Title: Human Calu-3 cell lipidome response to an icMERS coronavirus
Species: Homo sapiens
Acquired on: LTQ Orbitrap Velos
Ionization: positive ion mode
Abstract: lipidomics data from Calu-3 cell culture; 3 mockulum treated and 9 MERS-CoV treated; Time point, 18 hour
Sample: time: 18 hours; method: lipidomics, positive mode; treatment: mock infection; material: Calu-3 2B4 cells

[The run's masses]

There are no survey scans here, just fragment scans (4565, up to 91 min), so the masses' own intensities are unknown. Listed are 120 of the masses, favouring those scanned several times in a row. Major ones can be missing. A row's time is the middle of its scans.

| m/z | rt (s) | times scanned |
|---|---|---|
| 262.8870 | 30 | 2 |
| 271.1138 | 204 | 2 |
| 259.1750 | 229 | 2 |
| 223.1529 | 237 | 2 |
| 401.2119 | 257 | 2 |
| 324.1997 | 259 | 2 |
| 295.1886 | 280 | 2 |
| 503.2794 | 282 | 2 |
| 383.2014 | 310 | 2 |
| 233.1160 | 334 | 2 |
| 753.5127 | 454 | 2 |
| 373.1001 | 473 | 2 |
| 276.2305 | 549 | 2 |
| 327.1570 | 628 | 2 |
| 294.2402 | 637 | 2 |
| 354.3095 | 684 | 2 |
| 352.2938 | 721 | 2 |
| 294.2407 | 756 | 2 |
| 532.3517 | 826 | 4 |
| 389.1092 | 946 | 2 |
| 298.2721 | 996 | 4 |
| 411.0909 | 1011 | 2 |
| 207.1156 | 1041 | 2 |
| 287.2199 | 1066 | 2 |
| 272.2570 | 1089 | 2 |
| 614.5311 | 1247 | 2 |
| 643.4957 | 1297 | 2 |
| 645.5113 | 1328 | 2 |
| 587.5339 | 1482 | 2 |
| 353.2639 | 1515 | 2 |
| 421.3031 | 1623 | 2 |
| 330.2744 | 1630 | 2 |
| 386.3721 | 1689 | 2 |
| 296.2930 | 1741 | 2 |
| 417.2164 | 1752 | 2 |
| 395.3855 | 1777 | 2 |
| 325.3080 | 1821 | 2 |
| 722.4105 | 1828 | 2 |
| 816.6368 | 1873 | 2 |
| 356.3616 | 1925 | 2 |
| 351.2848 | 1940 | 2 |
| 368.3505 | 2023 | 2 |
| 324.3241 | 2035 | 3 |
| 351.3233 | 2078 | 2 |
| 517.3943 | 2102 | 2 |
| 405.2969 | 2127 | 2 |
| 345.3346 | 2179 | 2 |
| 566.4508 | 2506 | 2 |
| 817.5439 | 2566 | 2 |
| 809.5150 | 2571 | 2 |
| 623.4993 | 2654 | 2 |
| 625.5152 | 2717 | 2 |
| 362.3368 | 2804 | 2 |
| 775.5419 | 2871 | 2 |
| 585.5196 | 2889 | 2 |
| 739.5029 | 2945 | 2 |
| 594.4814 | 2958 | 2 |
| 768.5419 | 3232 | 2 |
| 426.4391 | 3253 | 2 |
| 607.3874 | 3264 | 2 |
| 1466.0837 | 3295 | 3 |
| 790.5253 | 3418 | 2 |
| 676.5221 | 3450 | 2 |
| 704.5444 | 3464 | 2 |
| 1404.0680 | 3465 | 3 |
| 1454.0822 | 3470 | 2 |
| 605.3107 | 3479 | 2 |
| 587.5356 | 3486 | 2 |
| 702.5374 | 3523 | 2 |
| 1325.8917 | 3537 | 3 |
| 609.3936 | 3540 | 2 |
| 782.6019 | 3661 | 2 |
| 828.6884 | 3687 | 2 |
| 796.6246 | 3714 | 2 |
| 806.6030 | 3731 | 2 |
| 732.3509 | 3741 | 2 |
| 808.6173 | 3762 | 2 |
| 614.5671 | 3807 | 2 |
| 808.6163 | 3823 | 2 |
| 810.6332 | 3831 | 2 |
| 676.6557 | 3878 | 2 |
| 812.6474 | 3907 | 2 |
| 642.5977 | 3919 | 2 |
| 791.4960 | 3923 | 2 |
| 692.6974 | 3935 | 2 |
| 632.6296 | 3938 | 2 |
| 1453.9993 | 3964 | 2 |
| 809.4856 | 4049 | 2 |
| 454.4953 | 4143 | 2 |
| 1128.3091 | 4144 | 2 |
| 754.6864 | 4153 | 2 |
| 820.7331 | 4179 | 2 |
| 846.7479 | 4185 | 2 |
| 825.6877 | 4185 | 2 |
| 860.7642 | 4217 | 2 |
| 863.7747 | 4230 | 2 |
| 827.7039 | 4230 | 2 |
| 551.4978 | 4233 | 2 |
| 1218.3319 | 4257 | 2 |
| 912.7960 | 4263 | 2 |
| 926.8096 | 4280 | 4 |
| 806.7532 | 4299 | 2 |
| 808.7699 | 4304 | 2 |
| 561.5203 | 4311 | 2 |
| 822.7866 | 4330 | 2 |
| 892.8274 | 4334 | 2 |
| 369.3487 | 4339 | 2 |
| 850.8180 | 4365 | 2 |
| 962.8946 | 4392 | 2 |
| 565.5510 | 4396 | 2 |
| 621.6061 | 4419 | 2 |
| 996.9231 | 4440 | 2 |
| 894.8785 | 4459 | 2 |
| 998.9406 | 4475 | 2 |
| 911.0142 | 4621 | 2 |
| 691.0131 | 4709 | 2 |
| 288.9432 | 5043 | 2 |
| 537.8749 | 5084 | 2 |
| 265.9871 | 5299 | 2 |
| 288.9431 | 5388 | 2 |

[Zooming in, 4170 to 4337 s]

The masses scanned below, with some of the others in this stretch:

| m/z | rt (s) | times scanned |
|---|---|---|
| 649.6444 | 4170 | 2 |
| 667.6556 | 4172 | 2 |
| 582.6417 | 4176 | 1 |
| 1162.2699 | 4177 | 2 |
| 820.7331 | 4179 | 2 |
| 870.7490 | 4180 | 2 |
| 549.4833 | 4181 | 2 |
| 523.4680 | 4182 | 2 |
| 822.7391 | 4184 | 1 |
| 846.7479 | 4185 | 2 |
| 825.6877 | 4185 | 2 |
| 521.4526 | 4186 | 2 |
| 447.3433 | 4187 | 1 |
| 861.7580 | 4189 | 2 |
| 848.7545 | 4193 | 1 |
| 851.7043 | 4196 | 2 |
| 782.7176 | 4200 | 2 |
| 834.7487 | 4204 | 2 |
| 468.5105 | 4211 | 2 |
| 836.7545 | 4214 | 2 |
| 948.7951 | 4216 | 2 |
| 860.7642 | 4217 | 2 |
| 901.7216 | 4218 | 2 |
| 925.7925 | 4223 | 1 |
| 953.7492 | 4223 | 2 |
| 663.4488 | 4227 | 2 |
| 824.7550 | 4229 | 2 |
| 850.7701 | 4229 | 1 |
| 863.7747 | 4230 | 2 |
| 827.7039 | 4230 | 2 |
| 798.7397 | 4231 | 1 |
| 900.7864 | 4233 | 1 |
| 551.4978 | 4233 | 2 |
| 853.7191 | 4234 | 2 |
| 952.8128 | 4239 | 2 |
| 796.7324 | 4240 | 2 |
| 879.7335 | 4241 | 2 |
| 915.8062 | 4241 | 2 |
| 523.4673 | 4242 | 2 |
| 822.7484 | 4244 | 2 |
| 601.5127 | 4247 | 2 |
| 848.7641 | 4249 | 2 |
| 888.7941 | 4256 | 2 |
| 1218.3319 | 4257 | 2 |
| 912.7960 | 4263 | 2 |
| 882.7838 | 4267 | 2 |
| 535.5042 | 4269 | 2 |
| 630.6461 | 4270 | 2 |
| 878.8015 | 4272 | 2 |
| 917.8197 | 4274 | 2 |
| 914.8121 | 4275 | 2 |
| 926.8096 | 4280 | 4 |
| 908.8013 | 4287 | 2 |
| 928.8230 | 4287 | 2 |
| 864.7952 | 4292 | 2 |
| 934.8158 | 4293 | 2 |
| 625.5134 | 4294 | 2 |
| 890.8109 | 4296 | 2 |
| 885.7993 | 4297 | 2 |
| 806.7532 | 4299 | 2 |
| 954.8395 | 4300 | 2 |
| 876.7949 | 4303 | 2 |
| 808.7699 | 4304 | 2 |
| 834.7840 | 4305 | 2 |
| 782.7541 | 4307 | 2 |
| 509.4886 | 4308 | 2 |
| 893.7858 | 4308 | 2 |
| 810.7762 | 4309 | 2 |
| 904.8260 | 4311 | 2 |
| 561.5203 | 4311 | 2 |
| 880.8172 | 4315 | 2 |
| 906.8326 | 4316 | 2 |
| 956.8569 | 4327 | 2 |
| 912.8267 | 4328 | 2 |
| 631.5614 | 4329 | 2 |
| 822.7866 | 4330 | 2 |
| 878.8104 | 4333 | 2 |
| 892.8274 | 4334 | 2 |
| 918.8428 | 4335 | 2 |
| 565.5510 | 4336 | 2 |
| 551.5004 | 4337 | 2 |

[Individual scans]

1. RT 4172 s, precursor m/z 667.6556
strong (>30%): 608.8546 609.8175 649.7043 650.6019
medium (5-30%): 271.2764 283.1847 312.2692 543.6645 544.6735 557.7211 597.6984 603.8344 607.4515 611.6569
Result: Reads as inorganic or metal-containing ion. Estimated probability 0.65.

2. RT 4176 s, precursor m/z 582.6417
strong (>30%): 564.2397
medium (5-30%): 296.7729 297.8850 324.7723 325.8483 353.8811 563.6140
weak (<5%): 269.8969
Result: Reads as inorganic or metal-containing ion. Estimated probability 0.65.

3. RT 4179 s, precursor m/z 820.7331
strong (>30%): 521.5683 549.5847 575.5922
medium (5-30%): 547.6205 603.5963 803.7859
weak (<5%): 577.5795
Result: Ion formula probably C51H98NO6+. This scan alone may not settle the call.

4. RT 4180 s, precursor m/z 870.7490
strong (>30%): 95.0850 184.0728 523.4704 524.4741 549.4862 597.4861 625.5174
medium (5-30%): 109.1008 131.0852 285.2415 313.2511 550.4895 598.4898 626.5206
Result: triacylglycerol; TG 52:5; C55H96O6; [M+NH4]+. Only the total of carbons and double bonds is known.
Fragment ions:
  95.0850 C7H11+
  109.1008 C8H13+
  131.0852 C10H11+
  285.2415 C17H33O3+
  313.2511 C22H33O+
  523.4704 C33H63O4+
  549.4862 C35H65O4+
  597.4861 C39H65O4+
  625.5174 C41H69O4+

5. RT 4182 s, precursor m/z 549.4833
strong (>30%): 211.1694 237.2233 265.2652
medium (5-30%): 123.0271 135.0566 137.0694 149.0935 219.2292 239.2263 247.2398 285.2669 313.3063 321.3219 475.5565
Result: Ion formula C35H65O4+; adduct and structure open. This scan alone may not settle the call.

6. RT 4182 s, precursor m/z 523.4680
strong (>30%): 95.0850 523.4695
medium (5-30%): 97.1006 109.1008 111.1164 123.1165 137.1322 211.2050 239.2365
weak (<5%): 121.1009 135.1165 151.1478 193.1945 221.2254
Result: Ion formula probably C33H63O4+.
Fragment ions:
  95.0850 C7H11+
  97.1006 C7H13+
  109.1008 C8H13+
  111.1164 C8H15+
  121.1009 C9H13+
  123.1165 C9H15+
  135.1165 C10H15+
  137.1322 C10H17+
  151.1478 C11H19+
  193.1945 C14H25+
  211.2050 C14H27O+
  221.2254 C16H29+
  239.2365 C16H31O+
  523.4695 C33H63O4+ precursor

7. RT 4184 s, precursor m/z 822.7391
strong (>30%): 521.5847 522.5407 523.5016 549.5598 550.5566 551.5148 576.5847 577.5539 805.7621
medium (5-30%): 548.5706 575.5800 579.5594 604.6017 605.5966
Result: Ion formula probably C51H98NO6+. What was isolated is the M+2 isotope of that ion.

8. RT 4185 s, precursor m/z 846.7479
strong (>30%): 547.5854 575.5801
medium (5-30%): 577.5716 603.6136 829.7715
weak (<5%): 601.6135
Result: Ion formula C53H100NO6+; adduct and structure open. This scan alone may not settle the call.

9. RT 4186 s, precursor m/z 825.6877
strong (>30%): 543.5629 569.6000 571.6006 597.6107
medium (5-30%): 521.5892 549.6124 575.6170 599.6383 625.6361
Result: Ion formula C51H94NaO6+; adduct and structure open. This scan alone may not settle the call.

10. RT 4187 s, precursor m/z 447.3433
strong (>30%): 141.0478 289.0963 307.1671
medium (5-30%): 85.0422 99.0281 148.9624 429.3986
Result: Ion formula probably C28H47O4+. This scan alone may not settle the call. Much of the strong signal is not assigned to this ion.

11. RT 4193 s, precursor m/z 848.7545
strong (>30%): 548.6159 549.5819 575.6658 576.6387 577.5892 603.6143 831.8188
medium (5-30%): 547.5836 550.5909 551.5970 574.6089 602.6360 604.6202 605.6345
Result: Ion formula probably C53H100NO6+. What was isolated is the M+2 isotope of that ion.

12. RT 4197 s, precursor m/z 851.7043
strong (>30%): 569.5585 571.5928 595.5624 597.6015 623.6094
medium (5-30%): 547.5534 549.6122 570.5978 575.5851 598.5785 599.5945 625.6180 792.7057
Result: Ion formula C53H96NaO6+; adduct and structure open. This scan alone may not settle the call.

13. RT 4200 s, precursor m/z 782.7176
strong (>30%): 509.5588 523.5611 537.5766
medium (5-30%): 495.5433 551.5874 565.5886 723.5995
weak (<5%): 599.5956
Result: Ion formula probably C48H96NO6+.

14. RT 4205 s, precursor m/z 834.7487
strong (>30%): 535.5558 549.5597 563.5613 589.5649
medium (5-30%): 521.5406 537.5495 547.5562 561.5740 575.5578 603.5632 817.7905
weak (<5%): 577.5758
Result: Ion formula C52H100NO6+; adduct and structure open. This scan alone may not settle the call.

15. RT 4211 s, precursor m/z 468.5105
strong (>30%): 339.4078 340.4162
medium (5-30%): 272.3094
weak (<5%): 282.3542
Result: Ion formula C31H66NO+; adduct and structure open. This scan alone may not settle the call. Much of the strong signal is not assigned to this ion.

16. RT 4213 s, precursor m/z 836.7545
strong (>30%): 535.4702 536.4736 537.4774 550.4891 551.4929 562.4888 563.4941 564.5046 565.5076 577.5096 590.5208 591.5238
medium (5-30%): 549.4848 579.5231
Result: Ion formula probably C52H100NO6+. What was isolated is the M+2 isotope of that ion.

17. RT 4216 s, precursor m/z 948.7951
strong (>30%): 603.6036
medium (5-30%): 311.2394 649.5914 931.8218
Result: Ion formula probably C61H106NO6+.
Fragment ions:
  603.6036 C41H79O2+
  649.5914 C45H77O2+

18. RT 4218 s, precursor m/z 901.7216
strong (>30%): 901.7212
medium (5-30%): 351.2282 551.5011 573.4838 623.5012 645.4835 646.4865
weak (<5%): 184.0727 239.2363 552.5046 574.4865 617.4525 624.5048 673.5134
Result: Ion formula probably C57H98NaO6+.
Fragment ions:
  239.2363 C16H31O+
  351.2282 C22H32NaO2+
  617.4525 C39H62NaO4+
  645.4835 C41H66NaO4+
  673.5134 C43H70NaO4+
  901.7212 C57H98NaO6+ precursor

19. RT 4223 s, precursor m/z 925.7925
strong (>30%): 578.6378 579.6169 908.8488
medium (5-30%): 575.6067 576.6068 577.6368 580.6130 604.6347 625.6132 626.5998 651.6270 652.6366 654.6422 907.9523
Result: Ion formula probably C58H105N2O6+. This ion alone may not settle the call. Estimated probability 0.63.
Fragment ions:
  576.6068 C39H78NO+
  577.6368 C39H81N2+
  579.6169 C38H79N2O+
  604.6347 C41H82NO+
  625.6132 C40H81O4+
  626.5998 C43H78O2+•
  651.6270 C42H83O4+
  652.6366 C45H82NO+
  654.6422 C44H82N2O+•

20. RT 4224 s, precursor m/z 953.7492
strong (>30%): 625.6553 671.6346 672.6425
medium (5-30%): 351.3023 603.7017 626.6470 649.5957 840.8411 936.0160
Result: Ion formula probably C61H102NaO6+.
Fragment ions:
  671.6346 C45H83O3+
  672.6425 C45H84O3+•

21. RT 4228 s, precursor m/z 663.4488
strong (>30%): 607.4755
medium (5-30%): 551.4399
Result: Ion formula C42H64O4P+; adduct and structure open. This scan alone may not settle the call.

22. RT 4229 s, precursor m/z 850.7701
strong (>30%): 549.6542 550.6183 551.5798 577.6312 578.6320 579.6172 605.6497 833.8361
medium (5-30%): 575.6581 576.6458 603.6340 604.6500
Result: Ion formula probably C53H102NO6+. What was isolated is the M+2 isotope of that ion.

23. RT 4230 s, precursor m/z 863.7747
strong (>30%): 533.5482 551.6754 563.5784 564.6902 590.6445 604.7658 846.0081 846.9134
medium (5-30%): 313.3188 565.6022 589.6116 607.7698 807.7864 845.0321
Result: Ion formula probably C53H103N2O6+. This ion alone may not settle the call.

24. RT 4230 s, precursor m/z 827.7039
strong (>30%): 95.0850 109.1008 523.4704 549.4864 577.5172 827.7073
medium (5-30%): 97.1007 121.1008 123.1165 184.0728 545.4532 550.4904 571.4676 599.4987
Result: Fragments with one fitting formula: 123.1165 C9H15+, 121.1008 C9H13+, 109.1008 C8H13+, 97.1007 C7H13+, 95.0850 C7H11+.

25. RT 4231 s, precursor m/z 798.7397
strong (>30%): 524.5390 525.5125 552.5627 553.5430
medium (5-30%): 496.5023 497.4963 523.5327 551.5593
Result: Ion formula probably C49H98NO6+. What was isolated is the M+2 isotope of that ion. Estimated probability 0.74.

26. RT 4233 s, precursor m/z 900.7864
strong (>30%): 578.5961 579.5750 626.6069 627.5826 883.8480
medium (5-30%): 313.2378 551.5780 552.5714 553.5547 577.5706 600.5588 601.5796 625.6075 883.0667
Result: Ion formula probably C57H104NO6+. What was isolated is the M+2 isotope of that ion.

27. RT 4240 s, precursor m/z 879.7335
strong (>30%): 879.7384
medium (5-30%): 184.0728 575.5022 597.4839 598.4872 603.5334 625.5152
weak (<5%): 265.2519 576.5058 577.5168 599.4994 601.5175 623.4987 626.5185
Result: Ion C55H100NaO6+, likely [M+Na]+ of C55H100O6; structure open. Estimated probability 0.95.
Fragment ions:
  265.2519 C18H33O+
  575.5022 C37H67O4+
  623.4987 C39H68NaO4+
  879.7384 C55H100NaO6+ precursor

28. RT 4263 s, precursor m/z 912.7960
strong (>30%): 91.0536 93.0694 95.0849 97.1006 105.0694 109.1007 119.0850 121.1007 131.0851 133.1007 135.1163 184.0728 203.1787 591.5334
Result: Tentative: TG 55:5 (C58H102O6, [M+NH4]+).
Fragment ions:
  91.0536 C7H7+
  93.0694 C7H9+
  95.0849 C7H11+
  97.1006 C7H13+
  105.0694 C8H9+
  109.1007 C8H13+
  119.0850 C9H11+
  121.1007 C9H13+
  131.0851 C10H11+
  133.1007 C10H13+
  135.1163 C10H15+
  203.1787 C15H23+

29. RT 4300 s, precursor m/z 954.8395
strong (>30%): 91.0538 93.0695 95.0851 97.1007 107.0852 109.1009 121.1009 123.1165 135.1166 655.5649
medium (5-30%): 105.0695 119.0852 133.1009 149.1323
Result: triacylglycerol; TG 58:5; C61H108O6; [M+NH4]+.
Fragment ions:
  91.0538 C7H7+
  93.0695 C7H9+
  95.0851 C7H11+
  97.1007 C7H13+
  105.0695 C8H9+
  107.0852 C8H11+
  109.1009 C8H13+
  119.0852 C9H11+
  121.1009 C9H13+
  123.1165 C9H15+
  133.1009 C10H13+
  135.1166 C10H15+
  149.1323 C11H17+
  655.5649 C43H75O4+

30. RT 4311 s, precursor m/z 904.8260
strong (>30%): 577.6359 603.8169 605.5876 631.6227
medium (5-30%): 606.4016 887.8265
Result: Ion formula C57H110NO6+; adduct and structure open. Estimated probability 0.92.
Fragment ions:
  605.5876 C40H77O3+
  887.8265 C57H109NO5+•

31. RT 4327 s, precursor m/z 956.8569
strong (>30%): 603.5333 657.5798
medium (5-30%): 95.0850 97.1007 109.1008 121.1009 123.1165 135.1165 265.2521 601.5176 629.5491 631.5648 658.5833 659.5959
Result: triacylglycerol; TG 58:4; C61H110O6; [M+NH4]+.
Fragment ions:
  95.0850 C7H11+
  97.1007 C7H13+
  109.1008 C8H13+
  121.1009 C9H13+
  123.1165 C9H15+
  135.1165 C10H15+
  265.2521 C18H33O+
  601.5176 C39H69O4+
  603.5333 C39H71O4+
  629.5491 C41H73O4+
  631.5648 C41H75O4+
  657.5798 C43H77O4+
  659.5959 C43H79O4+

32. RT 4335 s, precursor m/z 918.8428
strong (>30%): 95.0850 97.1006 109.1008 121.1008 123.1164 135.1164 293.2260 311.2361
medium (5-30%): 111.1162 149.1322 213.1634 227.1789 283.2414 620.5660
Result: Ion C58H112NO6+, likely [M+NH4]+ of C58H108O6; structure open. Estimated probability 0.98.
Fragment ions:
  95.0850 C7H11+
  97.1006 C7H13+
  109.1008 C8H13+
  111.1162 C8H15+
  121.1008 C9H13+
  123.1164 C9H15+
  135.1164 C10H15+
  149.1322 C11H17+
  213.1634 C16H21+
  227.1789 C17H23+
  283.2414 C21H31+
  293.2260 C22H29+
  311.2361 C22H31O+

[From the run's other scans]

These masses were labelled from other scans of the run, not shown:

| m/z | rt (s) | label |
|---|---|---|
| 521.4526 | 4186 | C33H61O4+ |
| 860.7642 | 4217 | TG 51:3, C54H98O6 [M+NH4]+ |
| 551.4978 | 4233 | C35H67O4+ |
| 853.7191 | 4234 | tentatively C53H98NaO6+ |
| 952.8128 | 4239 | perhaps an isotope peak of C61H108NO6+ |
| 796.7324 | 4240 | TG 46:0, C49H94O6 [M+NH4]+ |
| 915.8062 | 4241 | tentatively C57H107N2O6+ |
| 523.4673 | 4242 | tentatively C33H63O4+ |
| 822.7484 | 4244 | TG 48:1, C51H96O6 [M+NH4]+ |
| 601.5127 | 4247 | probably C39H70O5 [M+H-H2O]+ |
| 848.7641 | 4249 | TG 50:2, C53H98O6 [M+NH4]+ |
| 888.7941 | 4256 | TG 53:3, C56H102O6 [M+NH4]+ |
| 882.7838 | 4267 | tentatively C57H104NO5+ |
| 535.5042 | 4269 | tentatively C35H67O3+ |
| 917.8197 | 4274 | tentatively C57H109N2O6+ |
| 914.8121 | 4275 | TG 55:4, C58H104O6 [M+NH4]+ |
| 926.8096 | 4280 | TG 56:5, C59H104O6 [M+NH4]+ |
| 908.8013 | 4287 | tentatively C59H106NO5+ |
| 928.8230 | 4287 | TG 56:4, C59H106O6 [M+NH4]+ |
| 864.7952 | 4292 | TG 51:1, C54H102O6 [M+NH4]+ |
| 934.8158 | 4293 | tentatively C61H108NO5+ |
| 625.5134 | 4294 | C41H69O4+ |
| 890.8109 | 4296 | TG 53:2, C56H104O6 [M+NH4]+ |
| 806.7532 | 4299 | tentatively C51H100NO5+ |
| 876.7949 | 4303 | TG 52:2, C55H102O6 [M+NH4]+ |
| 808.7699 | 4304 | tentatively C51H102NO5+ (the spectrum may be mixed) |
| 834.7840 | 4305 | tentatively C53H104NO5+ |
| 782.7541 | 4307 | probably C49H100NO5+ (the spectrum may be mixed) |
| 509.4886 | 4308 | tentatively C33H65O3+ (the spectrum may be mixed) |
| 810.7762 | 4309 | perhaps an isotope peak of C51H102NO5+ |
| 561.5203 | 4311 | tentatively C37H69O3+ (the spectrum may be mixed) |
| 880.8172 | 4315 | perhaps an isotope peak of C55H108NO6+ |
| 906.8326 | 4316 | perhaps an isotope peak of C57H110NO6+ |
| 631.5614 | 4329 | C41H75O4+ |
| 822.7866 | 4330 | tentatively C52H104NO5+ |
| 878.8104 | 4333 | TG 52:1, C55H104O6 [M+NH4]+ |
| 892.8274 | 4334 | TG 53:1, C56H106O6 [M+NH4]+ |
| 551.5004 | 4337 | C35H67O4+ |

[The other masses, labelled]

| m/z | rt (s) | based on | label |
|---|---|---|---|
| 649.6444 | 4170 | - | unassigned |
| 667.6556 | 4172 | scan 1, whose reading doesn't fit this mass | unassigned |
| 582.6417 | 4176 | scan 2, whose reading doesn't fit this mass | unassigned |
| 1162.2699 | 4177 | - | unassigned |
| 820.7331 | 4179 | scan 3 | tentatively C51H98NO6+ |
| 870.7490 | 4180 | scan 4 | TG 52:5, C55H96O6 [M+NH4]+ |
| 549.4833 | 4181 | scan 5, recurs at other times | probably C35H65O4+ (perhaps background, or a peak's tail) |
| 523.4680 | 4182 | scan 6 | tentatively C33H63O4+ |
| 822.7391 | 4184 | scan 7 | perhaps an isotope peak of C51H98NO6+ |
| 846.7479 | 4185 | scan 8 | probably C53H100NO6+ |
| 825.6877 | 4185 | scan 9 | probably C51H94NaO6+ |
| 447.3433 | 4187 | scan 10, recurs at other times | tentatively C28H47O4+ (the spectrum may be mixed) (perhaps background, or a peak's tail) |
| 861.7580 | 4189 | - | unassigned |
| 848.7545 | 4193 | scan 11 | perhaps an isotope peak of C53H100NO6+ |
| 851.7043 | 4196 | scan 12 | probably C53H96NaO6+ |
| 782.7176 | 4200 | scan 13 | tentatively C48H96NO6+ |
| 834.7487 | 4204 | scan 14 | probably C52H100NO6+ |
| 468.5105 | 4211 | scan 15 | probably C31H66NO+ (the spectrum may be mixed) |
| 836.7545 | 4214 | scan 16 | perhaps an isotope peak of C52H100NO6+ |
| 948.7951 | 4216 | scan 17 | tentatively C61H106NO6+ |
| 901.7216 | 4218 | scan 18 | tentatively C57H98NaO6+ |
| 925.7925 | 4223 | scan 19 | tentatively C58H105N2O6+ |
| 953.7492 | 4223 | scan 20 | tentatively C61H102NaO6+ |
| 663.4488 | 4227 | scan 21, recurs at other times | probably C42H64O4P+ (perhaps background, or a peak's tail) |
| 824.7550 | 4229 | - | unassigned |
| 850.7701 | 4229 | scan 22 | perhaps an isotope peak of C53H102NO6+ |
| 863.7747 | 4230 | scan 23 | tentatively C53H103N2O6+ |
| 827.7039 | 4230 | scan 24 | unassigned |
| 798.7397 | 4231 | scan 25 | perhaps an isotope peak of C49H98NO6+ |
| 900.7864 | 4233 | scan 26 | perhaps an isotope peak of C57H104NO6+ |
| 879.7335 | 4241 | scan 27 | probably C55H100O6 [M+Na]+ |
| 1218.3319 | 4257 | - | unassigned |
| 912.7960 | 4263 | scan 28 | tentatively TG 55:5 or an isomer, C58H102O6 [M+NH4]+ |
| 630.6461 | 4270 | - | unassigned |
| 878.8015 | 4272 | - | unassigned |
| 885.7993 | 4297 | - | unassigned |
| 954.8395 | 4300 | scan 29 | TG 58:5, C61H108O6 [M+NH4]+ |
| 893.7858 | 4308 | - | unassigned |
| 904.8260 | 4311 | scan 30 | C57H110NO6+ |
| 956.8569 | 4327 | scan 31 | TG 58:4, C61H110O6 [M+NH4]+ |
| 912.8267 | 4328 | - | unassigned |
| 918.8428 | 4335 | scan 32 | probably C58H108O6 [M+NH4]+ |
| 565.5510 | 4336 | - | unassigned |